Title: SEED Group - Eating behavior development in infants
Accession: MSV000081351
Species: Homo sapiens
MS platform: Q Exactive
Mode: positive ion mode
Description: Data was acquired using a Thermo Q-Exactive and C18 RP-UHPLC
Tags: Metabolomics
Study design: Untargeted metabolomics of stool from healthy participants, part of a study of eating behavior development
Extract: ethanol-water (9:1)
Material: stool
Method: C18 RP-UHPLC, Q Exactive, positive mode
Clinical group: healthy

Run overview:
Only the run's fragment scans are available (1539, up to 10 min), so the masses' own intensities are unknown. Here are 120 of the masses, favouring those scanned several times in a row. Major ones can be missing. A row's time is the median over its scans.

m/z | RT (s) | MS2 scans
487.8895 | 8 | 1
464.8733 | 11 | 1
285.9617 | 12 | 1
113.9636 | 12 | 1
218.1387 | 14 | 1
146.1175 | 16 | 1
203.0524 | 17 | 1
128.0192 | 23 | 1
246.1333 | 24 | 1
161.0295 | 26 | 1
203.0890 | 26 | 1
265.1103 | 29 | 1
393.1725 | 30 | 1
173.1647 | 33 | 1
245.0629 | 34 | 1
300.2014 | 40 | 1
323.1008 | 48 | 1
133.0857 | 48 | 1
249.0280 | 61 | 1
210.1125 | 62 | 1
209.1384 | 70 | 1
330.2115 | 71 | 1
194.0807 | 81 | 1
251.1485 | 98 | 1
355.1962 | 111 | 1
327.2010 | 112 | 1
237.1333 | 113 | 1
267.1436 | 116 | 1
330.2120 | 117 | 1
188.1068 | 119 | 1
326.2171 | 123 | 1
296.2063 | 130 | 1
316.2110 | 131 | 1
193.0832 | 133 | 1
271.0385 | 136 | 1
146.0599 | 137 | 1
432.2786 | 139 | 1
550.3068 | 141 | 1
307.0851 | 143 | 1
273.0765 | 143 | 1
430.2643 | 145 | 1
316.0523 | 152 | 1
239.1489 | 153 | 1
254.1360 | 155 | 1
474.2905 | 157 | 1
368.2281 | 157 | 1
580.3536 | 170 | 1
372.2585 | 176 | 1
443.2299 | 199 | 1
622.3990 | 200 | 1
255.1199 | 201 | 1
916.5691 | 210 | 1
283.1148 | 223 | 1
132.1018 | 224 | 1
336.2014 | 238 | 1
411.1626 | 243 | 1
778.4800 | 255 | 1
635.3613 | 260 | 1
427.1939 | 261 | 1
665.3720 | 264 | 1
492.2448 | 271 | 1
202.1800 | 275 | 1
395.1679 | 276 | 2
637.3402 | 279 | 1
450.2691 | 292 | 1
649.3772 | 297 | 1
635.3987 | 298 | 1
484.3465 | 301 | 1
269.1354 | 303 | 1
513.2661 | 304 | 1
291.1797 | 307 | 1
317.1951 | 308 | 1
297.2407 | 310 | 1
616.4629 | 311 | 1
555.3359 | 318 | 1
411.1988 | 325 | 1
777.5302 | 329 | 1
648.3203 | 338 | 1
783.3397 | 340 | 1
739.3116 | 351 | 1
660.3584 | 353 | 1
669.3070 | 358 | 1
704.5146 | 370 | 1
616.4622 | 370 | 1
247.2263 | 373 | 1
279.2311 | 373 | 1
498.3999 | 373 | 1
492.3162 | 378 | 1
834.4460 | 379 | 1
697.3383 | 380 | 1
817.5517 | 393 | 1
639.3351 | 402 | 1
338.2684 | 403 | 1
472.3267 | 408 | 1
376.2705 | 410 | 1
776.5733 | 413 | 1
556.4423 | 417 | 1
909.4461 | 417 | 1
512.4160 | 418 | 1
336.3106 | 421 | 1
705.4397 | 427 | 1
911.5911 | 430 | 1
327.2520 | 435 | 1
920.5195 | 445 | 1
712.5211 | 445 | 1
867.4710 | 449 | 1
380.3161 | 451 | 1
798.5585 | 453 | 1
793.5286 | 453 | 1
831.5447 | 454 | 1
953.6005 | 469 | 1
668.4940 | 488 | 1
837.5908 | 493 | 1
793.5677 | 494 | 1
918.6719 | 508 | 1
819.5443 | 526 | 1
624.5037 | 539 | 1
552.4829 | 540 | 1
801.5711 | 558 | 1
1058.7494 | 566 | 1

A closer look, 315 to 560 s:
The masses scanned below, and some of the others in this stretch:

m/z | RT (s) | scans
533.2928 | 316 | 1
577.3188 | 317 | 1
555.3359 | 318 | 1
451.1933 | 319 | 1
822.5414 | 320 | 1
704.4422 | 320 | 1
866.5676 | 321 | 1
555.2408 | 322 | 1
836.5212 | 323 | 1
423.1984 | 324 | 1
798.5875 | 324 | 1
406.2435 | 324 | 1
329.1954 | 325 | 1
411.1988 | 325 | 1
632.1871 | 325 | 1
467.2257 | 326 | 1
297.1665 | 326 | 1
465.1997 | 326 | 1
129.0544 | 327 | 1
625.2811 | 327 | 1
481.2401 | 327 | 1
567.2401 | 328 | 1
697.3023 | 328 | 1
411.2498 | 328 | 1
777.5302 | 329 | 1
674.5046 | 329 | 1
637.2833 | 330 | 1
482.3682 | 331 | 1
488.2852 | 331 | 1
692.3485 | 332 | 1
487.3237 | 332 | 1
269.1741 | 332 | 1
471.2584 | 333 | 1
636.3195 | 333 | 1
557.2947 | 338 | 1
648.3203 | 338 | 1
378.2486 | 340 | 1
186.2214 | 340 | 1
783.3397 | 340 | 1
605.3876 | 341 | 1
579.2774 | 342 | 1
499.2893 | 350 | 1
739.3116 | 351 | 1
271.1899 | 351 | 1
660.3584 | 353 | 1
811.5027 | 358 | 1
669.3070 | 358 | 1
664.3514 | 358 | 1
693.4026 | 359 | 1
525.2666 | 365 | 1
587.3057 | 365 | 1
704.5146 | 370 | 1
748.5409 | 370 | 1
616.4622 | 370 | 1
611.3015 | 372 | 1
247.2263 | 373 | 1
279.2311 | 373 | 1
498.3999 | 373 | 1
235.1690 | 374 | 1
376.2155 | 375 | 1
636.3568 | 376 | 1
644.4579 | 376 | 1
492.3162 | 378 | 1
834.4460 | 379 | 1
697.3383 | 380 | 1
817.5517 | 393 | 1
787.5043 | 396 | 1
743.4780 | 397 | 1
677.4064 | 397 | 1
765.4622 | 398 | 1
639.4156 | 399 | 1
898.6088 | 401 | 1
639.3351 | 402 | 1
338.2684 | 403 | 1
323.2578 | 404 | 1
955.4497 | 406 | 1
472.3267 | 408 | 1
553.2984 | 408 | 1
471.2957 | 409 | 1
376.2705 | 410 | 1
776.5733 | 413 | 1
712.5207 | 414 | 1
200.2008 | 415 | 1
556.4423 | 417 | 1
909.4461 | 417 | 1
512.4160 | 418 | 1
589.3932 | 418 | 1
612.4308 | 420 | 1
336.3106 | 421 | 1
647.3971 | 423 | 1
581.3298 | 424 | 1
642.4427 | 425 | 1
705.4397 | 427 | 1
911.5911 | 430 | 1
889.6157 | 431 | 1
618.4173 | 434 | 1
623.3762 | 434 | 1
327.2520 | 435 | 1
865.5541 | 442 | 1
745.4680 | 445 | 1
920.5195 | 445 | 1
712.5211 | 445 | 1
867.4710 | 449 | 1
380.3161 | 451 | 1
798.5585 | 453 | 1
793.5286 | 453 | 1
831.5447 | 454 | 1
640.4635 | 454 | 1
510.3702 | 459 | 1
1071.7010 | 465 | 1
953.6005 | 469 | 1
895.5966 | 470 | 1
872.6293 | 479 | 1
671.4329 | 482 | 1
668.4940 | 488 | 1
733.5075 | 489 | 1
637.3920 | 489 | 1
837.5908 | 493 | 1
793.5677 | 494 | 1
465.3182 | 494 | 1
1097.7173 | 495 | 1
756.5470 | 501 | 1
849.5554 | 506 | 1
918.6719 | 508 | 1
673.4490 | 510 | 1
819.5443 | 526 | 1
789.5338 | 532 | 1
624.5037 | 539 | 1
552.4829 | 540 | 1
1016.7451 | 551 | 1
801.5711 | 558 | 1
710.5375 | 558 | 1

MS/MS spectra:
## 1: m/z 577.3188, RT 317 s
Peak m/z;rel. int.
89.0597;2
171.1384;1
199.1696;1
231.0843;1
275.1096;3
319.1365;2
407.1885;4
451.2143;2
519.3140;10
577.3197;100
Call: C26H50NaO12+; most likely C26H50O12 as [M+Na]+. No structure assigned. Likely class: Carboxylic acids and derivatives.
Chance of each structure for C26H50O12 [M+Na]+: CCCCCCCC(=O)OCCOCCOCCOCCOCCOCCOCCOCCOCC(=O)O (0.34); CCCCC(CC)C(=O)OCCOCCOCCOCCOCCOCCOCCOCCOCC(=O)O (0.28); none of these (0.38)
Fragment ions: 577.3197 C26H50NaO12+ precursor; 451.2143 C18H36NaO11+; 407.1885 C16H32NaO10+; 319.1365 C12H24NaO8+; 275.1096 C10H20NaO7+; 231.0843 C8H16NaO6+; 199.1696 C12H23O2+; 171.1384 C10H19O2+; 89.0597 C4H9O2+

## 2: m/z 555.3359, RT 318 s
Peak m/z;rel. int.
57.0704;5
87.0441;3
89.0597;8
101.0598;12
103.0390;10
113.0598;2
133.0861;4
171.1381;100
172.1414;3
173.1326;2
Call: Appears at about the same time as scan 1, and together they fit one molecule, C26H50O12, as [M+Na]+ there and [M+H]+ here. So this ion is probably C26H51O12+.
Fragment ions: 171.1381 C10H19O2+; 103.0390 C4H7O3+; 101.0598 C5H9O2+; 89.0597 C4H9O2+; 57.0704 C4H9+

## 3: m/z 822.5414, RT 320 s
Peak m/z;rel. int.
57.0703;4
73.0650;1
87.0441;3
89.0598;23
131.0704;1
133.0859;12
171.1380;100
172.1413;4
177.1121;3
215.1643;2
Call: [M+NH4]+ of C38H76O17, probably CCCCCCCC(=O)OCCOCCOCCOCCOCCOCCOCCOCCOCCOCCOCCOCCOCCOCCOCCO. Likely class: Fatty Acyls.
Chance of each structure for C38H76O17 [M+NH4]+: CCCCCCCC(=O)OCCOCCOCCOCCOCCOCCOCCOCCOCCOCCOCCOCCOCCOCCOCCO (0.73); CCCCC(CC)C(=O)OCCOCCOCCOCCOCCOCCOCCOCCOCCOCCOCCOCCOCCOCCOCCO (0.04); none of these (0.23)
Fragment ions: 171.1380 C10H19O2+ (piece *CCOC(=O)CCCCCCC); 89.0598 C4H9O2+ (piece *CCOCCO); 57.0703 C4H9+ (piece *CCCC)

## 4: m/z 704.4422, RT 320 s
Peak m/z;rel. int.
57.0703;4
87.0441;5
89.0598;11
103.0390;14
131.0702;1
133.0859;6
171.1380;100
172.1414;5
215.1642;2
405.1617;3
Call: [M+NH4]+ of C32H62O15; best candidate, uncertain: CCCCCCCC(=O)OCCOCCOCCOCCOCCOCCOCCOCCOCCOCCOCCOCC(=O)O. Likely class: Carboxylic acids and derivatives.
Chance of each structure for C32H62O15 [M+NH4]+: CCCCCCCC(=O)OCCOCCOCCOCCOCCOCCOCCOCCOCCOCCOCCOCC(=O)O (0.54); CCCCCCCC(=O)OCCOC(=O)COCCOCCOCCOCCOCCOCCOCCOCCOCCOCCO (in silico) (0.03); none of these (0.43)
Fragment ions: 171.1380 C10H19O2+; 103.0390 C4H7O3+; 89.0598 C4H9O2+; 87.0441 C4H7O2+

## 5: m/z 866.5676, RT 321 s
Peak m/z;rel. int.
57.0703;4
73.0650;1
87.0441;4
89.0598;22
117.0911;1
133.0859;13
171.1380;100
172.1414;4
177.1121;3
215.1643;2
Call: [M+NH4]+ of C40H80O18, probably CCCCCCCC(=O)OCCOCCOCCOCCOCCOCCOCCOCCOCCOCCOCCOCCOCCOCCOCCOCCO. Likely class: Fatty Acyls.
Chance of each structure for C40H80O18 [M+NH4]+: CCCCCCCC(=O)OCCOCCOCCOCCOCCOCCOCCOCCOCCOCCOCCOCCOCCOCCOCCOCCO (0.73); none of these (0.27)
Fragment ions: 171.1380 C10H19O2+ (piece *CCOC(=O)CCCCCCC); 89.0598 C4H9O2+ (piece *CCOCCO); 87.0441 C4H7O2+; 57.0703 C4H9+ (piece *CCCC)

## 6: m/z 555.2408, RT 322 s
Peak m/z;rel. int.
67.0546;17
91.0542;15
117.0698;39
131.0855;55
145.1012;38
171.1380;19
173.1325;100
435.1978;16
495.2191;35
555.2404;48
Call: Best ion formula, uncertain: C22H44NaO12S+. Another ion of the same compound would help confirm this.
Fragment ions: 555.2404 C22H44NaO12S+ precursor; 173.1325 C13H17+; 171.1380 C10H19O2+; 145.1012 C11H13+; 131.0855 C10H11+; 117.0698 C9H9+; 91.0542 C7H7+; 67.0546 C5H7+

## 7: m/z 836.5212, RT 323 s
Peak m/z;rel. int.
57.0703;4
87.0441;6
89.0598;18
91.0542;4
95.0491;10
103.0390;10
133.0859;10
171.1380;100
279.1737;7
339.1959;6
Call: C38H78NO18+; most likely C38H74O18 as [M+NH4]+. No structure assigned. Likely class: Carboxylic acids and derivatives.
Chance of each structure for C38H74O18 [M+NH4]+: CCCCCCCC(=O)OCCOCCOCCOCCOCCOCCOCCOCCOCCOCCOCCOCCOCCOCCOCC(=O)O (in silico) (0.09); CC(C)(C)OC(=O)COCCOCCOCCOCCOCCOCCOCCOCCOCCOCCOCCOCCOCCOCC(=O)OC(C)(C)C (0.04); CCCCC(CC)C(=O)OCCOCCOCCOCCOCCOCCOCCOCCOCCOCCOCCOCCOCCOCCOCC(=O)O (in silico) (0.03); none of these (0.84)
Fragment ions: 339.1959 C22H27O3+; 279.1737 C20H23O+; 171.1380 C10H19O2+; 103.0390 C4H7O3+; 95.0491 C6H7O+; 89.0598 C4H9O2+; 87.0441 C4H7O2+; 57.0703 C4H9+

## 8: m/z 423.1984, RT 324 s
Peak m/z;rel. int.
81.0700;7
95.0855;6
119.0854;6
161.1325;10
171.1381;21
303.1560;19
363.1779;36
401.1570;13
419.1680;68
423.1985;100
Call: C20H32NaO8+; most likely C20H32O8 as [M+Na]+. No structure assigned.
Fragment ions: 423.1985 C20H32NaO8+ precursor; 363.1779 C18H28NaO6+; 303.1560 C16H24NaO4+; 171.1381 C10H19O2+; 161.1325 C12H17+; 119.0854 C9H11+; 95.0855 C7H11+; 81.0700 C6H9+

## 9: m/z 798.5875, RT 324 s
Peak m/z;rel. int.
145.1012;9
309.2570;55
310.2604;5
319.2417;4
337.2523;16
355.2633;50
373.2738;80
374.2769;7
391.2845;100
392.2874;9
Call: Likely 12-Ketolithocholic acid, CC(CCC(=O)O)C1CCC2C3CCC4CC(O)CCC4(C)C3CC(=O)C12C or a close isomer (C24H38O4, [2M+NH4]+). Likely class: Steroids and steroid derivatives. Another ion of the same compound would help confirm this.
Fragment ions: 391.2845 C24H39O4+; 373.2738 C24H37O3+; 355.2633 C24H35O2+; 337.2523 C24H33O+; 319.2417 C24H31+; 309.2570 C23H33+; 145.1012 C11H13+

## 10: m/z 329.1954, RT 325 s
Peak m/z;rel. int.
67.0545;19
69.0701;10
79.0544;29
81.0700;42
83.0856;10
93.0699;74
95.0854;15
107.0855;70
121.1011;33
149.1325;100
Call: C17H29O6+; most likely C17H28O6 as [M+H]+. No structure assigned. Likely class: Carboxylic acids and derivatives.
Fragment ions: 149.1325 C11H17+; 121.1011 C9H13+; 107.0855 C8H11+; 95.0854 C7H11+; 93.0699 C7H9+; 83.0856 C6H11+; 81.0700 C6H9+; 79.0544 C6H7+; 69.0701 C5H9+; 67.0545 C5H7+

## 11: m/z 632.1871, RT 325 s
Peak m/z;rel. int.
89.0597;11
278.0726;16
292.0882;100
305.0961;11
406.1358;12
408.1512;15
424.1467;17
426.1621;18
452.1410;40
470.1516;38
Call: Small ions: 89.0597 C4H9O2+.

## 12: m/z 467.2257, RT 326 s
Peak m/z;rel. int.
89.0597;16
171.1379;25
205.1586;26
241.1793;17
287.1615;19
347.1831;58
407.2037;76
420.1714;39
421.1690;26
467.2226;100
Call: C22H36NaO9+; most likely C22H36O9 as [M+Na]+. No structure assigned.
Fragment ions: 467.2226 C22H36NaO9+ precursor; 407.2037 C20H32NaO7+; 347.1831 C18H28NaO5+; 287.1615 C16H24NaO3+; 241.1793 C14H25O3+; 205.1586 C14H21O+; 171.1379 C10H19O2+; 89.0597 C4H9O2+

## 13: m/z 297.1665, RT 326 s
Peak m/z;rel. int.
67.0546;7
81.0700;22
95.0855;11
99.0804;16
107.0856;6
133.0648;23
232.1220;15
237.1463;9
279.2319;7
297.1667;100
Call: Composition C14H26NaO5+; not identified further. Another ion of the same compound would help confirm this.
Fragment ions: 297.1667 C14H26NaO5+ precursor; 237.1463 C12H22NaO3+; 133.0648 C9H9O+; 107.0856 C8H11+; 99.0804 C6H11O+; 95.0855 C7H11+; 81.0700 C6H9+; 67.0546 C5H7+

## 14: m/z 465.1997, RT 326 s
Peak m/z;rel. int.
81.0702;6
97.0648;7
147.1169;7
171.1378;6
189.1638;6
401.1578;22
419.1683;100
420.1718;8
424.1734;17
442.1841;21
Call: Small ions: 147.1169 C11H15+, 81.0702 C6H9+.

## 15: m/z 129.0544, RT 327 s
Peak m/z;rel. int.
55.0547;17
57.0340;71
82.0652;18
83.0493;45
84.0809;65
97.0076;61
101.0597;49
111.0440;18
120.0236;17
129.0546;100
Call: Neutral losses: H2O to 111.0440, CO to 101.0597, CH2O2 to 83.0493, C2H2O3 to 55.0547. Small ions: 57.0340 C3H5O+, 55.0547 C4H7+.

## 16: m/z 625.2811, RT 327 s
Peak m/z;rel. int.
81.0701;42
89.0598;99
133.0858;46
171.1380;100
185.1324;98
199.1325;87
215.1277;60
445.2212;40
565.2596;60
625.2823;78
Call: C29H46NaO13+; most likely C29H46O13 as [M+Na]+. No structure assigned. Another ion of the same compound would help confirm this.
Fragment ions: 625.2823 C29H46NaO13+ precursor; 565.2596 C27H42NaO11+; 445.2212 C23H34NaO7+; 215.1277 C11H19O4+; 199.1325 C11H19O3+; 185.1324 C14H17+; 171.1380 C10H19O2+; 89.0598 C4H9O2+; 81.0701 C6H9+

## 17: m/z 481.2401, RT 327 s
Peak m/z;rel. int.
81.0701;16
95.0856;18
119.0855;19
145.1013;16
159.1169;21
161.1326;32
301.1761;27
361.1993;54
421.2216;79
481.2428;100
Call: Best ion formula, uncertain: C23H38NaO9+.
Fragment ions: 481.2428 C23H38NaO9+ precursor; 301.1761 C17H26NaO3+; 161.1326 C12H17+; 159.1169 C12H15+; 145.1013 C11H13+; 119.0855 C9H11+; 95.0856 C7H11+; 81.0701 C6H9+

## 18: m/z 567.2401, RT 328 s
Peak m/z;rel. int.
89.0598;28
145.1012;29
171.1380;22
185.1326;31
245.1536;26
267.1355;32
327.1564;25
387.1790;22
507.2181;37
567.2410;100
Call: Best ion formula, uncertain: C26H40NaO12+.
Fragment ions: 567.2410 C26H40NaO12+ precursor; 507.2181 C24H36NaO10+; 387.1790 C20H28NaO6+; 327.1564 C18H24NaO4+; 267.1355 C16H20NaO2+; 245.1536 C16H21O2+; 185.1326 C14H17+; 171.1380 C10H19O2+; 145.1012 C11H13+; 89.0598 C4H9O2+

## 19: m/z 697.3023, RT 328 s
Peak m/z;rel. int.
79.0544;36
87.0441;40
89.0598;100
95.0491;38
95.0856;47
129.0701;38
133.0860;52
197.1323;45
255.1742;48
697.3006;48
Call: Formula candidates: C29H49N2O17+ 0.85; C41H45O10+ 0.09. Assuming C29H49N2O17+: fragments: 255.1742 C18H23O+, 197.1323 C15H17+, 129.0701 C10H9+, 95.0856 C7H11+, 95.0491 C6H7O+, 89.0598 C4H9O2+, 87.0441 C4H7O2+, 79.0544 C6H7+.

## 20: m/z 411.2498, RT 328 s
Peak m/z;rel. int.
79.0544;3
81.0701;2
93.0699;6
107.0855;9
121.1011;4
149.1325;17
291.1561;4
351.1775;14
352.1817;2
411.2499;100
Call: Best ion formula, uncertain: C24H36NaO4+.
Fragment ions: 411.2499 C24H36NaO4+ precursor; 291.1561 C15H24NaO4+; 149.1325 C11H17+; 121.1011 C9H13+; 107.0855 C8H11+; 93.0699 C7H9+; 81.0701 C6H9+; 79.0544 C6H7+

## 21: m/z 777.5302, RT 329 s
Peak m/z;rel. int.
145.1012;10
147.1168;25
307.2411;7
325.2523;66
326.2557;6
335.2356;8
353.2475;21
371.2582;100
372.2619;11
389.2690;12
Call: Best ion formula, uncertain: C48H73O8+. This scan alone may not settle the call.
Fragment ions: 389.2690 C24H37O4+; 371.2582 C24H35O3+; 353.2475 C24H33O2+; 335.2356 C24H31O+; 325.2523 C23H33O+; 307.2411 C23H31+; 147.1168 C11H15+; 145.1012 C11H13+

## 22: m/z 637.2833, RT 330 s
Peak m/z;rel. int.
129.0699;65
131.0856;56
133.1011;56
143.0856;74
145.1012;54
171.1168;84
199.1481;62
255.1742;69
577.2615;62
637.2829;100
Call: Best ion formula, uncertain: C30H46NaO13+.
Fragment ions: 637.2829 C30H46NaO13+ precursor; 577.2615 C28H42NaO11+; 255.1742 C18H23O+; 199.1481 C15H19+; 171.1168 C13H15+; 145.1012 C11H13+; 143.0856 C11H11+; 131.0856 C10H11+; 129.0699 C10H9+

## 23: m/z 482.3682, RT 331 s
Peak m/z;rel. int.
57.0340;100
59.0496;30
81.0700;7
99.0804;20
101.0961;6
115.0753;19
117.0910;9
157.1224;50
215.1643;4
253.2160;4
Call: C24H52NO8+; most likely C24H48O8 as [M+NH4]+. No structure assigned.
Chance of each structure for C24H48O8 [M+NH4]+: C=CCOCC(C)OCC(C)OCC(C)OCC(C)OCC(C)OCC(C)OCC(C)O (in silico) (0.10); 1,5,9,13,17,21,25,29-octaoxacyclodotriacontane, C1COCCCOCCCOCCCOCCCOCCCOCCCOCCCOC1 (0.08); none of these (0.82)
Fragment ions: 253.2160 C16H29O2+; 215.1643 C12H23O3+; 157.1224 C9H17O2+; 117.0910 C6H13O2+; 115.0753 C6H11O2+; 101.0961 C6H13O+; 99.0804 C6H11O+; 81.0700 C6H9+; 59.0496 C3H7O+; 57.0340 C3H5O+

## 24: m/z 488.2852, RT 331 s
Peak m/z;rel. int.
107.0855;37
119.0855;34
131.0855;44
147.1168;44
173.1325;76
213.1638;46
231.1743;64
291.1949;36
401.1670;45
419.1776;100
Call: C24H42NO9+; most likely C24H38O9 as [M+NH4]+. No structure assigned.
Fragment ions: 291.1949 C18H27O3+; 231.1743 C16H23O+; 213.1638 C16H21+; 173.1325 C13H17+; 147.1168 C11H15+; 131.0855 C10H11+; 119.0855 C9H11+; 107.0855 C8H11+

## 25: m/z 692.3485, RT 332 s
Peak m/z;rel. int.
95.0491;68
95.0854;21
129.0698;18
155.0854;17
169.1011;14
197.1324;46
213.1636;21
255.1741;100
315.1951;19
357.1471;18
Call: Small ions: 169.1011 C13H13+, 155.0854 C12H11+, 129.0698 C10H9+, 95.0854 C7H11+. Formula candidates: C32H54NO15+ 0.19.

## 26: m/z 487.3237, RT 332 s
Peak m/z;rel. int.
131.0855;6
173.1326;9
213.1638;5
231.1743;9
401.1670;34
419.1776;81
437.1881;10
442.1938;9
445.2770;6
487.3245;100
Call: Appears at about the same time as scan 23, and the two masses fit one molecule, C24H48O8, as [M+NH4]+ there and [M+Na]+ here. That would make the ion C24H48NaO8+.

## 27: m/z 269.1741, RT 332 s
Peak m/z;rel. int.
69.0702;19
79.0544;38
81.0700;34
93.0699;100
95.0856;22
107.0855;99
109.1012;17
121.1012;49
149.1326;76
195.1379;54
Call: C15H25O4+; most likely C15H24O4 as [M+H]+. No structure assigned.
Fragment ions: 195.1379 C12H19O2+; 149.1326 C11H17+; 121.1012 C9H13+; 109.1012 C8H13+; 107.0855 C8H11+; 95.0856 C7H11+; 93.0699 C7H9+; 81.0700 C6H9+; 79.0544 C6H7+; 69.0702 C5H9+

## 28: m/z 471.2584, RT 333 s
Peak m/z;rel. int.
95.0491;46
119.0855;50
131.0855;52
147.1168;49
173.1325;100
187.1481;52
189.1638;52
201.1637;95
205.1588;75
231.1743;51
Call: Elutes with scan 24, and the two masses fit one molecule, C24H38O9, as [M+NH4]+ there and [M+H]+ here. So this ion is probably C24H39O9+.
Fragment ions: 231.1743 C16H23O+; 205.1588 C14H21O+; 201.1637 C15H21+; 189.1638 C14H21+; 187.1481 C14H19+; 173.1325 C13H17+; 147.1168 C11H15+; 131.0855 C10H11+; 119.0855 C9H11+; 95.0491 C6H7O+

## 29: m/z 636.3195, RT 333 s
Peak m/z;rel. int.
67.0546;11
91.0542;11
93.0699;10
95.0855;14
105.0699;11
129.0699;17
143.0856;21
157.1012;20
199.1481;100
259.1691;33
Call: Small ions: 157.1012 C12H13+, 143.0856 C11H11+, 129.0699 C10H9+, 105.0699 C8H9+, 95.0855 C7H11+, 93.0699 C7H9+, 91.0542 C7H7+, 67.0546 C5H7+.

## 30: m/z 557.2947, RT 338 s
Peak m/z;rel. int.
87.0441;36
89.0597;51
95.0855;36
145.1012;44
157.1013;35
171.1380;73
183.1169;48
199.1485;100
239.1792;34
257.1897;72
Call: Best ion formula, uncertain: C28H45O11+. Another ion of the same compound would help confirm this.
Fragment ions: 257.1897 C18H25O+; 239.1792 C18H23+; 199.1485 C15H19+; 183.1169 C14H15+; 171.1380 C10H19O2+; 157.1013 C12H13+; 145.1012 C11H13+; 95.0855 C7H11+; 89.0597 C4H9O2+; 87.0441 C4H7O2+

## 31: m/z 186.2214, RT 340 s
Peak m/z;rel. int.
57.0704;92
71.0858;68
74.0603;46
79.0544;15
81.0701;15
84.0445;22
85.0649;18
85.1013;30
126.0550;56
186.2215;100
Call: Composition C12H28N+; not identified further. Likely class: Organonitrogen compounds.
Fragment ions: 186.2215 C12H28N+ precursor; 85.1013 C6H13+; 71.0858 C5H11+; 57.0704 C4H9+

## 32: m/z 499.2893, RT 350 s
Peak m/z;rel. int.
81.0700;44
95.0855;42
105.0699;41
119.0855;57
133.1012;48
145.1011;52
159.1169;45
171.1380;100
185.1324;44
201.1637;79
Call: Level 3: related to the [M+H]+ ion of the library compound, C=C1C(OC2OC(CO)C(O)C(O)C2O)CC2C(C)(C)C(O)CCC2(C)C1CCC(C)=CCO, with +O -H2 (+13.9793 Da). Formula C26H42O9, [M+H]+. The scaffold is a hypothesis.
Fragment ions: 201.1637 C15H21+; 185.1324 C14H17+; 159.1169 C12H15+; 145.1011 C11H13+; 119.0855 C9H11+; 105.0699 C8H9+; 95.0855 C7H11+; 81.0700 C6H9+

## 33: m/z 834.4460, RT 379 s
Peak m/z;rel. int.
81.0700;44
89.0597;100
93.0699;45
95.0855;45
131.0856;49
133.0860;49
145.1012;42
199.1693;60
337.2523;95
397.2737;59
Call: Best ion formula, uncertain: C40H68NO17+.
Fragment ions: 397.2737 C26H37O3+; 337.2523 C24H33O+; 199.1693 C12H23O2+; 145.1012 C11H13+; 131.0856 C10H11+; 95.0855 C7H11+; 93.0699 C7H9+; 89.0597 C4H9O2+; 81.0700 C6H9+

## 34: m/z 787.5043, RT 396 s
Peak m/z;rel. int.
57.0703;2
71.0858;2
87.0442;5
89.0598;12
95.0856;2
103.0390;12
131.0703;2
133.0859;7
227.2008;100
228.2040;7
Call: [M+H]+ of C38H74O16; a weak lead is CCCCCCCCCCCC(=O)OCCOCCOCCOCCOCCOCCOCCOCCOCCOCCOCCOCCOCC(=O)O or something close to it. Likely class: Carboxylic acids and derivatives.
Fragment ions: 227.2008 C14H27O2+; 103.0390 C4H7O3+; 89.0598 C4H9O2+; 87.0442 C4H7O2+

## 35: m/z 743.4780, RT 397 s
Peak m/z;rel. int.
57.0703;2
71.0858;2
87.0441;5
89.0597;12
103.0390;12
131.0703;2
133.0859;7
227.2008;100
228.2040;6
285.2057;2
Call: Composition C36H71O15+; not identified further. Likely class: Carboxylic acids and derivatives.
Fragment ions: 227.2008 C14H27O2+; 103.0390 C4H7O3+; 89.0597 C4H9O2+; 87.0441 C4H7O2+

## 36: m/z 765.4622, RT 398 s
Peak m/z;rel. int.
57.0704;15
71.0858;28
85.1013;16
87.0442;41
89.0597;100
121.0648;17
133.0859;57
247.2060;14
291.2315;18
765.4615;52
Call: [M+Na]+ of C36H70O15; a weak lead is CCCCCCCCCCCC(=O)OCCOCCOCCOCCOCCOCCOCCOCCOCCOCCOCCOCC(=O)O or something close to it.
Fragment ions: 765.4615 C36H70NaO15+ precursor; 291.2315 C19H31O2+; 247.2060 C17H27O+; 121.0648 C8H9O+; 89.0597 C4H9O2+; 87.0442 C4H7O2+; 85.1013 C6H13+; 71.0858 C5H11+; 57.0704 C4H9+

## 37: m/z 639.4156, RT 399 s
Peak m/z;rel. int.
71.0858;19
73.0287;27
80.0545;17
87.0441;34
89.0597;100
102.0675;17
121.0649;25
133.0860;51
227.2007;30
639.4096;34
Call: Small ions: 89.0597 C4H9O2+, 87.0441 C4H7O2+, 73.0287 C3H5O2+, 71.0858 C5H11+. Commonly read as 89.0597 (polyethylene glycol unit), though other structures fit.

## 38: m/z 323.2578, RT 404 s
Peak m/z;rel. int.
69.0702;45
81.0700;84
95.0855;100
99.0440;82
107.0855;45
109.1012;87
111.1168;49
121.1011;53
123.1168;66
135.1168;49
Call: Composition C20H35O3+; not identified further.
Fragment ions: 135.1168 C10H15+; 123.1168 C9H15+; 121.1011 C9H13+; 111.1168 C8H15+; 109.1012 C8H13+; 107.0855 C8H11+; 99.0440 C5H7O2+; 95.0855 C7H11+; 81.0700 C6H9+; 69.0702 C5H9+

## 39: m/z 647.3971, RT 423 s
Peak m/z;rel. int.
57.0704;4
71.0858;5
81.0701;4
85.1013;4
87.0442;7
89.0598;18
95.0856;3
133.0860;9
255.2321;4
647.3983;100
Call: C31H60NaO12+; most likely C31H60O12 as [M+Na]+. No structure assigned. Another ion of the same compound would help confirm this.
Fragment ions: 647.3983 C31H60NaO12+ precursor; 255.2321 C16H31O2+; 95.0856 C7H11+; 89.0598 C4H9O2+; 87.0442 C4H7O2+; 85.1013 C6H13+; 81.0701 C6H9+; 71.0858 C5H11+; 57.0704 C4H9+

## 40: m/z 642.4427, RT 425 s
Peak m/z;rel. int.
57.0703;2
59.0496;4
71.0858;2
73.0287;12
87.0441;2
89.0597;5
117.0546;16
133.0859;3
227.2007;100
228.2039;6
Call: Appears at about the same time as scan 39, and the two masses fit one molecule, C31H60O12, as [M+Na]+ there and [M+NH4]+ here. So this ion is probably C31H64NO12+.
Chance of each structure for C31H60O12 [M+NH4]+: CCCCCCCCCCCC(=O)OCCOCCOCCOCCOCCOCCOCCOCCOCCC(=O)O (0.49); CCCCCCCCCCCC(=O)OCCOCCOCCOCCOCCOCCOCCOCCOCC(=O)OC (0.25); none of these (0.26)
Fragment ions: 227.2007 C14H27O2+; 117.0546 C5H9O3+; 89.0597 C4H9O2+; 73.0287 C3H5O2+; 59.0496 C3H7O+

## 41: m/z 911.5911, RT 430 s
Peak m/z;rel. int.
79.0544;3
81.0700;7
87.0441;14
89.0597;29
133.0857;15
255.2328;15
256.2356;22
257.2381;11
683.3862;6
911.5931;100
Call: Likely CCCCCCCCCCCCCC(=O)OCCOCCOCCOCCOCCOCCOCCOCCOCCOCCOCCOCCOCCOCCOCCO or a close isomer (C44H88O17, [M+Na]+). Likely class: Fatty Acyls. Another ion of the same compound would help confirm this.
Fragment ions: 911.5931 C44H88NaO17+ precursor; 683.3862 C30H60NaO15+; 255.2328 C16H31O2+; 89.0597 C4H9O2+; 87.0441 C4H7O2+; 81.0700 C6H9+; 79.0544 C6H7+

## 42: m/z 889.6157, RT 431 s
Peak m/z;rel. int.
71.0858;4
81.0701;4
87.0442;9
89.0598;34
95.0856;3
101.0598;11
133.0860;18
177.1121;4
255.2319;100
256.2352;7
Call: Appears at about the same time as scan 41, and together they fit one molecule, C44H88O17, as [M+Na]+ there and [M+H]+ here. Without that clue: Small ions: 89.0598 C4H9O2+, 87.0442 C4H7O2+. Commonly read as 89.0598 (polyethylene glycol unit), though other structures fit.

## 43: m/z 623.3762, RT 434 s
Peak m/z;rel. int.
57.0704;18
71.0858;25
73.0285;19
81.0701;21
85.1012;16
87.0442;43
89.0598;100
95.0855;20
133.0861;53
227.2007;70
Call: Small ions: 95.0855 C7H11+, 89.0598 C4H9O2+, 87.0442 C4H7O2+, 85.1012 C6H13+, 81.0701 C6H9+, 73.0285 C3H5O2+, 71.0858 C5H11+, 57.0704 C4H9+. Commonly read as 89.0598 (polyethylene glycol unit), though other structures fit. Formula candidates: C34H55O10+ 0.17.

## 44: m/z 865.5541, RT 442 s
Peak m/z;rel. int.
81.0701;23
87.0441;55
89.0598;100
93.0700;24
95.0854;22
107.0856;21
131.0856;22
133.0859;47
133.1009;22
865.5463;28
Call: C42H82NaO16+; most likely C42H82O16 as [M+Na]+. No structure assigned. Another ion of the same compound would help confirm this.
Fragment ions: 865.5463 C42H82NaO16+ precursor; 131.0856 C10H11+; 107.0856 C8H11+; 95.0854 C7H11+; 93.0700 C7H9+; 89.0598 C4H9O2+; 87.0441 C4H7O2+; 81.0701 C6H9+

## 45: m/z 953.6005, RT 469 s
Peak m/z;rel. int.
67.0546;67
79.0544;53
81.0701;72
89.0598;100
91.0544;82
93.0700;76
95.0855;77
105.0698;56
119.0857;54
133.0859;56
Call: Small ions: 119.0857 C9H11+, 105.0698 C8H9+, 95.0855 C7H11+, 93.0700 C7H9+, 91.0544 C7H7+, 89.0598 C4H9O2+, 81.0701 C6H9+, 79.0544 C6H7+, 67.0546 C5H7+. Commonly read as 91.0544 (benzyl or tropylium), 89.0598 (polyethylene glycol unit), though other structures fit.

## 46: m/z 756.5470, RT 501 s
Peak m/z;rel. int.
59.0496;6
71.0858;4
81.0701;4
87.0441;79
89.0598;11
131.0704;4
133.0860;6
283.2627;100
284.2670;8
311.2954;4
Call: C38H78NO13+; most likely C38H74O13 as [M+NH4]+. No structure assigned.
Chance of each structure for C38H74O13 [M+NH4]+: CCCCCCCCCCCCCCCC(=O)OCCOCCOCCOCCOCCOCCOCCOCCOCCOCCC(=O)OC (0.43); CCCCCCCCCCCCCCCC(=O)OCCOCCOCCOCCOCCOCCOCCOCCOCCOCCOC(C)=O (0.12); none of these (0.45)
Fragment ions: 283.2627 C18H35O2+; 89.0598 C4H9O2+; 87.0441 C4H7O2+; 71.0858 C5H11+; 59.0496 C3H7O+

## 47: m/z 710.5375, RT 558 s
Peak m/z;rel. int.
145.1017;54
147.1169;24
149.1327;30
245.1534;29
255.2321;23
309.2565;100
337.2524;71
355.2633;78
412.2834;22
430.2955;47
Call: C44H72NO6+; most likely C44H71NO6 as [M+H]+. No structure assigned. Likely class: Steroids and steroid derivatives.
Chance of each structure for C44H71NO6 [M+H]+: CCCCCC=CCC=CCCCCCCCC(=O)OC1CCC2(C)C(CCC3C2CC(=O)C2(C)C(C(C)CCC(=O)NCC(=O)O)CCC32)C1 (in silico) (0.20); none of these (0.80)
Fragment ions: 430.2955 C26H40NO4+; 412.2834 C26H38NO3+; 355.2633 C24H35O2+; 337.2524 C24H33O+; 309.2565 C23H33+; 255.2321 C16H31O2+; 245.1534 C16H21O2+; 149.1327 C11H17+; 147.1169 C11H15+; 145.1017 C11H13+

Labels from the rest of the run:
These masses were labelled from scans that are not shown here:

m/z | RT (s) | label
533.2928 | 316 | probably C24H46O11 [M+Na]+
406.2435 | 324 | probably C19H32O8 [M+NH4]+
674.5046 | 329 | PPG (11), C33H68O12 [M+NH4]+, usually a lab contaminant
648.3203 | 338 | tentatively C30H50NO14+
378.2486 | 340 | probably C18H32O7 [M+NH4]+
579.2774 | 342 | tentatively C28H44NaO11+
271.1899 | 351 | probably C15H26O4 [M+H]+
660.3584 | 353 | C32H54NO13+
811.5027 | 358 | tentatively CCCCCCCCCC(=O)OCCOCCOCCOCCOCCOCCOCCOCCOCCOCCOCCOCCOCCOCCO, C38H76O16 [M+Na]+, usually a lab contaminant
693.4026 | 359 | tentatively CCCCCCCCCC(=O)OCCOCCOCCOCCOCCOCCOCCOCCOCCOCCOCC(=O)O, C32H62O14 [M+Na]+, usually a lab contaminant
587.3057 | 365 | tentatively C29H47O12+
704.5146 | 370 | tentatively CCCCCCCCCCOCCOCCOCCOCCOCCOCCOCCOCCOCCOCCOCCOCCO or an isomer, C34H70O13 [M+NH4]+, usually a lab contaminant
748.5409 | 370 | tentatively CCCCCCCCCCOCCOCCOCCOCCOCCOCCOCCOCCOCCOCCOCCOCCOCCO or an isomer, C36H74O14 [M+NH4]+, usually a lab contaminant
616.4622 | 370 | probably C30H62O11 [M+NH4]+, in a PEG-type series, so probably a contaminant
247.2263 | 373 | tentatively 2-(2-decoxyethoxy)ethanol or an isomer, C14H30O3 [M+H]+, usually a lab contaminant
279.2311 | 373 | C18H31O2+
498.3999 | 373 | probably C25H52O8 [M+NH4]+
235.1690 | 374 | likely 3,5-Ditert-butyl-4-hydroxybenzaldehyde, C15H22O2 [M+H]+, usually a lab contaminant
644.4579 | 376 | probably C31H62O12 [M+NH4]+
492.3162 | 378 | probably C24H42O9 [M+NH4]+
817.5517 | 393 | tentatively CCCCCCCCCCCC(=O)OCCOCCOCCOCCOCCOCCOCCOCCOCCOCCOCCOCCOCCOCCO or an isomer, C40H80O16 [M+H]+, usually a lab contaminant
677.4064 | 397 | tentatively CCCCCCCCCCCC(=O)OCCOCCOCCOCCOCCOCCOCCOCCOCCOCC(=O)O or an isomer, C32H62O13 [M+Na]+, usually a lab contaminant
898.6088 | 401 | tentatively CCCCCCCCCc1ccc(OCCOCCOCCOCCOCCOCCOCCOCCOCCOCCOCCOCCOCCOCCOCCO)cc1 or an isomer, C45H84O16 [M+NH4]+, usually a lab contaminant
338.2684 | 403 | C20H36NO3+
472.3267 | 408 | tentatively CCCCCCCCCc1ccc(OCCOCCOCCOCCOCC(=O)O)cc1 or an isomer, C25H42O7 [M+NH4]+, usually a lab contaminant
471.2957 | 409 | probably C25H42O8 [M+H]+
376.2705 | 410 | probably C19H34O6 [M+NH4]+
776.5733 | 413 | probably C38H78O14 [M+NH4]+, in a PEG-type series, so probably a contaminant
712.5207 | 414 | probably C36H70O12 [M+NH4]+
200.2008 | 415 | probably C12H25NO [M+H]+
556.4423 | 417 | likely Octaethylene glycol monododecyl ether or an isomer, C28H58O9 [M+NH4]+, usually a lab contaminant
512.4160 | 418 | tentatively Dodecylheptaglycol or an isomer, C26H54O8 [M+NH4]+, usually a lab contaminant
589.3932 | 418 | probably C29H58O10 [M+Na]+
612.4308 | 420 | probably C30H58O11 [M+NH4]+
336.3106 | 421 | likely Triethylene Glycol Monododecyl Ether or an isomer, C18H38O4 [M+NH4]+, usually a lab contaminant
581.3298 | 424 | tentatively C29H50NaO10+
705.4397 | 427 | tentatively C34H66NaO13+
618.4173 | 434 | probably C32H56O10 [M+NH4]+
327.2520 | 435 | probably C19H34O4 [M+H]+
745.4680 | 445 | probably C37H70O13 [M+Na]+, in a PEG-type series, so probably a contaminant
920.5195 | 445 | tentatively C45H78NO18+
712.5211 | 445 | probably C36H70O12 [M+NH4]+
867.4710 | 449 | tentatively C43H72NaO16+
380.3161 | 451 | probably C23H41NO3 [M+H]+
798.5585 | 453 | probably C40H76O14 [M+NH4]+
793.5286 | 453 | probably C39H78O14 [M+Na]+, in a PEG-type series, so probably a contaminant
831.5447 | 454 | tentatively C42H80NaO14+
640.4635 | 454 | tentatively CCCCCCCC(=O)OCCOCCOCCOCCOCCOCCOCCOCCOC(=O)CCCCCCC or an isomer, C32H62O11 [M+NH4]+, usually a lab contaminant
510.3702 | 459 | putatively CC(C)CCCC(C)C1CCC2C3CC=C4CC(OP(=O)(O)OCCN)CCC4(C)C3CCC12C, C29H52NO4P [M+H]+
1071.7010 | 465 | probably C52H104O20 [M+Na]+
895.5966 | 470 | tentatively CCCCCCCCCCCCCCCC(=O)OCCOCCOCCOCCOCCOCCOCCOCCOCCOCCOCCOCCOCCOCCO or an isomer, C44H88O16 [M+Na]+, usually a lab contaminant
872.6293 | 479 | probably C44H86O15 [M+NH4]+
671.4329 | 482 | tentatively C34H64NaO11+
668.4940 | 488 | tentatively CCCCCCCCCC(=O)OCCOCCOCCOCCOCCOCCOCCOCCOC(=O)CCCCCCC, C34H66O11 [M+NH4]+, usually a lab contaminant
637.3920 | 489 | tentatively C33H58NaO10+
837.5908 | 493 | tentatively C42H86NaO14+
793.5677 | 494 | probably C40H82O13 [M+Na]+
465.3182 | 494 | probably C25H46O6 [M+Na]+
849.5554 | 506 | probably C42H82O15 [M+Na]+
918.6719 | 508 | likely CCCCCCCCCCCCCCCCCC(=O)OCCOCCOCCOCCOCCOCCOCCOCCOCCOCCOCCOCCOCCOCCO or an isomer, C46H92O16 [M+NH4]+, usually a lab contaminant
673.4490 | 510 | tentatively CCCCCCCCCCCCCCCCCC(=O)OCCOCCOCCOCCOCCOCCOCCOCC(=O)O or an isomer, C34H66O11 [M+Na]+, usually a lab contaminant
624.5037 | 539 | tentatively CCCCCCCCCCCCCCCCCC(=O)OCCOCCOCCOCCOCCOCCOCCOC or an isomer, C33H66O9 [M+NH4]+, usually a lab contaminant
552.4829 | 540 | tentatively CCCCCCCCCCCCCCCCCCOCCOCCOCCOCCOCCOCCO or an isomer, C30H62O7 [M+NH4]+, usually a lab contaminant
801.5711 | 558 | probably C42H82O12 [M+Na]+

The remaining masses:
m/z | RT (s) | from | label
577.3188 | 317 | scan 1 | probably C26H50O12 [M+Na]+
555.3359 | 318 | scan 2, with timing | probably [M+H]+ of the molecule that gives 577.3188 (C26H50O12)
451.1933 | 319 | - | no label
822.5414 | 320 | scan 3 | likely CCCCCCCC(=O)OCCOCCOCCOCCOCCOCCOCCOCCOCCOCCOCCOCCOCCOCCOCCO, C38H76O17 [M+NH4]+, usually a lab contaminant
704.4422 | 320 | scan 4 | tentatively CCCCCCCC(=O)OCCOCCOCCOCCOCCOCCOCCOCCOCCOCCOCCOCC(=O)O, C32H62O15 [M+NH4]+, usually a lab contaminant
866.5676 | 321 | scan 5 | likely CCCCCCCC(=O)OCCOCCOCCOCCOCCOCCOCCOCCOCCOCCOCCOCCOCCOCCOCCOCCO, C40H80O18 [M+NH4]+, usually a lab contaminant
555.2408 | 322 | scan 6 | tentatively C22H44NaO12S+
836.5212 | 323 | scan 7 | probably C38H74O18 [M+NH4]+
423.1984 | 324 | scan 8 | probably C20H32O8 [M+Na]+
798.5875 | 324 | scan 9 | likely 12-Ketolithocholic acid or an isomer, C24H38O4 [2M+NH4]+
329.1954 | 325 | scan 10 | probably C17H28O6 [M+H]+
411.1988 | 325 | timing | probably [M+Na]+ of the molecule that gives 406.2435 (C19H32O8)
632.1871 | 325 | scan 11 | no label
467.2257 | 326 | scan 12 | probably C22H36O9 [M+Na]+
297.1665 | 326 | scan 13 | probably C14H26NaO5+
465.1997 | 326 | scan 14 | no label
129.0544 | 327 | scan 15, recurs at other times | no label (perhaps background, or a peak's tail)
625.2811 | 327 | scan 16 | probably C29H46O13 [M+Na]+
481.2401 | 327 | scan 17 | tentatively C23H38NaO9+
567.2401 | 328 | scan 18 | tentatively C26H40NaO12+
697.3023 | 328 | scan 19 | no label
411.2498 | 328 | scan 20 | tentatively C24H36NaO4+
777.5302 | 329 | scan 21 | tentatively C48H73O8+
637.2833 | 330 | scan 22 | tentatively C30H46NaO13+
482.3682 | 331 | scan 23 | probably C24H48O8 [M+NH4]+
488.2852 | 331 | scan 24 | probably C24H38O9 [M+NH4]+
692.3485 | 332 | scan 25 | no label
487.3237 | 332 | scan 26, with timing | probably [M+Na]+ of the molecule that gives 482.3682 (C24H48O8)
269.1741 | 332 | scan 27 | probably C15H24O4 [M+H]+
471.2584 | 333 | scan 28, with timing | probably [M+H]+ of the molecule that gives 488.2852 (C24H38O9)
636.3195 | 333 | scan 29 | no label
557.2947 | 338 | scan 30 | tentatively C28H45O11+
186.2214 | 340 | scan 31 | C12H28N+
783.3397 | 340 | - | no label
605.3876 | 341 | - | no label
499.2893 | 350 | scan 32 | probably C26H42O9 [M+H]+
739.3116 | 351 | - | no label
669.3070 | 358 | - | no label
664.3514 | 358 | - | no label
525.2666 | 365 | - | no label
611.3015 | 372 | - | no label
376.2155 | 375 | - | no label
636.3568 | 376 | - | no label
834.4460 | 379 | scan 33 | tentatively C40H68NO17+
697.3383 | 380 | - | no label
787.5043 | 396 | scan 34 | tentatively CCCCCCCCCCCC(=O)OCCOCCOCCOCCOCCOCCOCCOCCOCCOCCOCCOCCOCC(=O)O or an isomer, C38H74O16 [M+H]+, usually a lab contaminant
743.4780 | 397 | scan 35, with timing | probably [M+H]+ of the molecule that gives 765.4622 (C36H70O15), usually a lab contaminant
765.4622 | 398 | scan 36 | tentatively CCCCCCCCCCCC(=O)OCCOCCOCCOCCOCCOCCOCCOCCOCCOCCOCCOCC(=O)O or an isomer, C36H70O15 [M+Na]+, usually a lab contaminant
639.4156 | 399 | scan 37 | no label
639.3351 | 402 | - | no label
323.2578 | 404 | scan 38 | C20H35O3+
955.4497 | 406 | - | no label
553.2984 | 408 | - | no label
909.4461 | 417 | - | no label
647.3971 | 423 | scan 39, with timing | probably [M+Na]+ of the molecule that gives 642.4427 (C31H60O12)
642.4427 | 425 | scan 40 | probably C31H60O12 [M+NH4]+
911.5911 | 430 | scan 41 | likely CCCCCCCCCCCCCC(=O)OCCOCCOCCOCCOCCOCCOCCOCCOCCOCCOCCOCCOCCOCCOCCO or an isomer, C44H88O17 [M+Na]+, usually a lab contaminant
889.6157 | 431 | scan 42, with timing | probably [M+H]+ of the molecule that gives 911.5911 (C44H88O17), usually a lab contaminant
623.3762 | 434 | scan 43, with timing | probably [M+Na]+ of the molecule that gives 618.4173 (C32H56O10)
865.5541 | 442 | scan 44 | probably C42H82O16 [M+Na]+
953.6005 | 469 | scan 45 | no label
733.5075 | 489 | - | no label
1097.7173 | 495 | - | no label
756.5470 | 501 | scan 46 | probably C38H74O13 [M+NH4]+
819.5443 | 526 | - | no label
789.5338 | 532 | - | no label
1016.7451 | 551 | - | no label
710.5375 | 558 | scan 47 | probably C44H71NO6 [M+H]+

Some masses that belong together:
- At 317 s, 2 masses probably come from one molecule, C26H50O12: 577.3188 [M+Na]+ and 555.3359 [M+H]+.
- At 324 s, 2 masses probably come from one molecule, C19H32O8: 406.2435 [M+NH4]+ and 411.1988 [M+Na]+.
- At 331 s, 2 masses probably come from one molecule, C24H48O8: 482.3682 [M+NH4]+ and 487.3237 [M+Na]+.
- At 331 s, 2 masses probably come from one molecule, C24H38O9: 488.2852 [M+NH4]+ and 471.2584 [M+H]+.
- At 398 s, 2 masses probably come from one molecule, tentatively CCCCCCCCCCCC(=O)OCCOCCOCCOCCOCCOCCOCCOCCOCCOCCOCCOCC(=O)O or an isomer (C36H70O15), usually a lab contaminant: 765.4622 [M+Na]+ and 743.4780 [M+H]+.
- At 425 s, 2 masses probably come from one molecule, C31H60O12: 642.4427 [M+NH4]+ and 647.3971 [M+Na]+.
- At 430 s, 2 masses probably come from one molecule, likely CCCCCCCCCCCCCC(=O)OCCOCCOCCOCCOCCOCCOCCOCCOCCOCCOCCOCCOCCOCCOCCO or an isomer (C44H88O17), usually a lab contaminant: 911.5911 [M+Na]+ and 889.6157 [M+H]+.
- At 434 s, 2 masses probably come from one molecule, C32H56O10: 618.4173 [M+NH4]+ and 623.3762 [M+Na]+.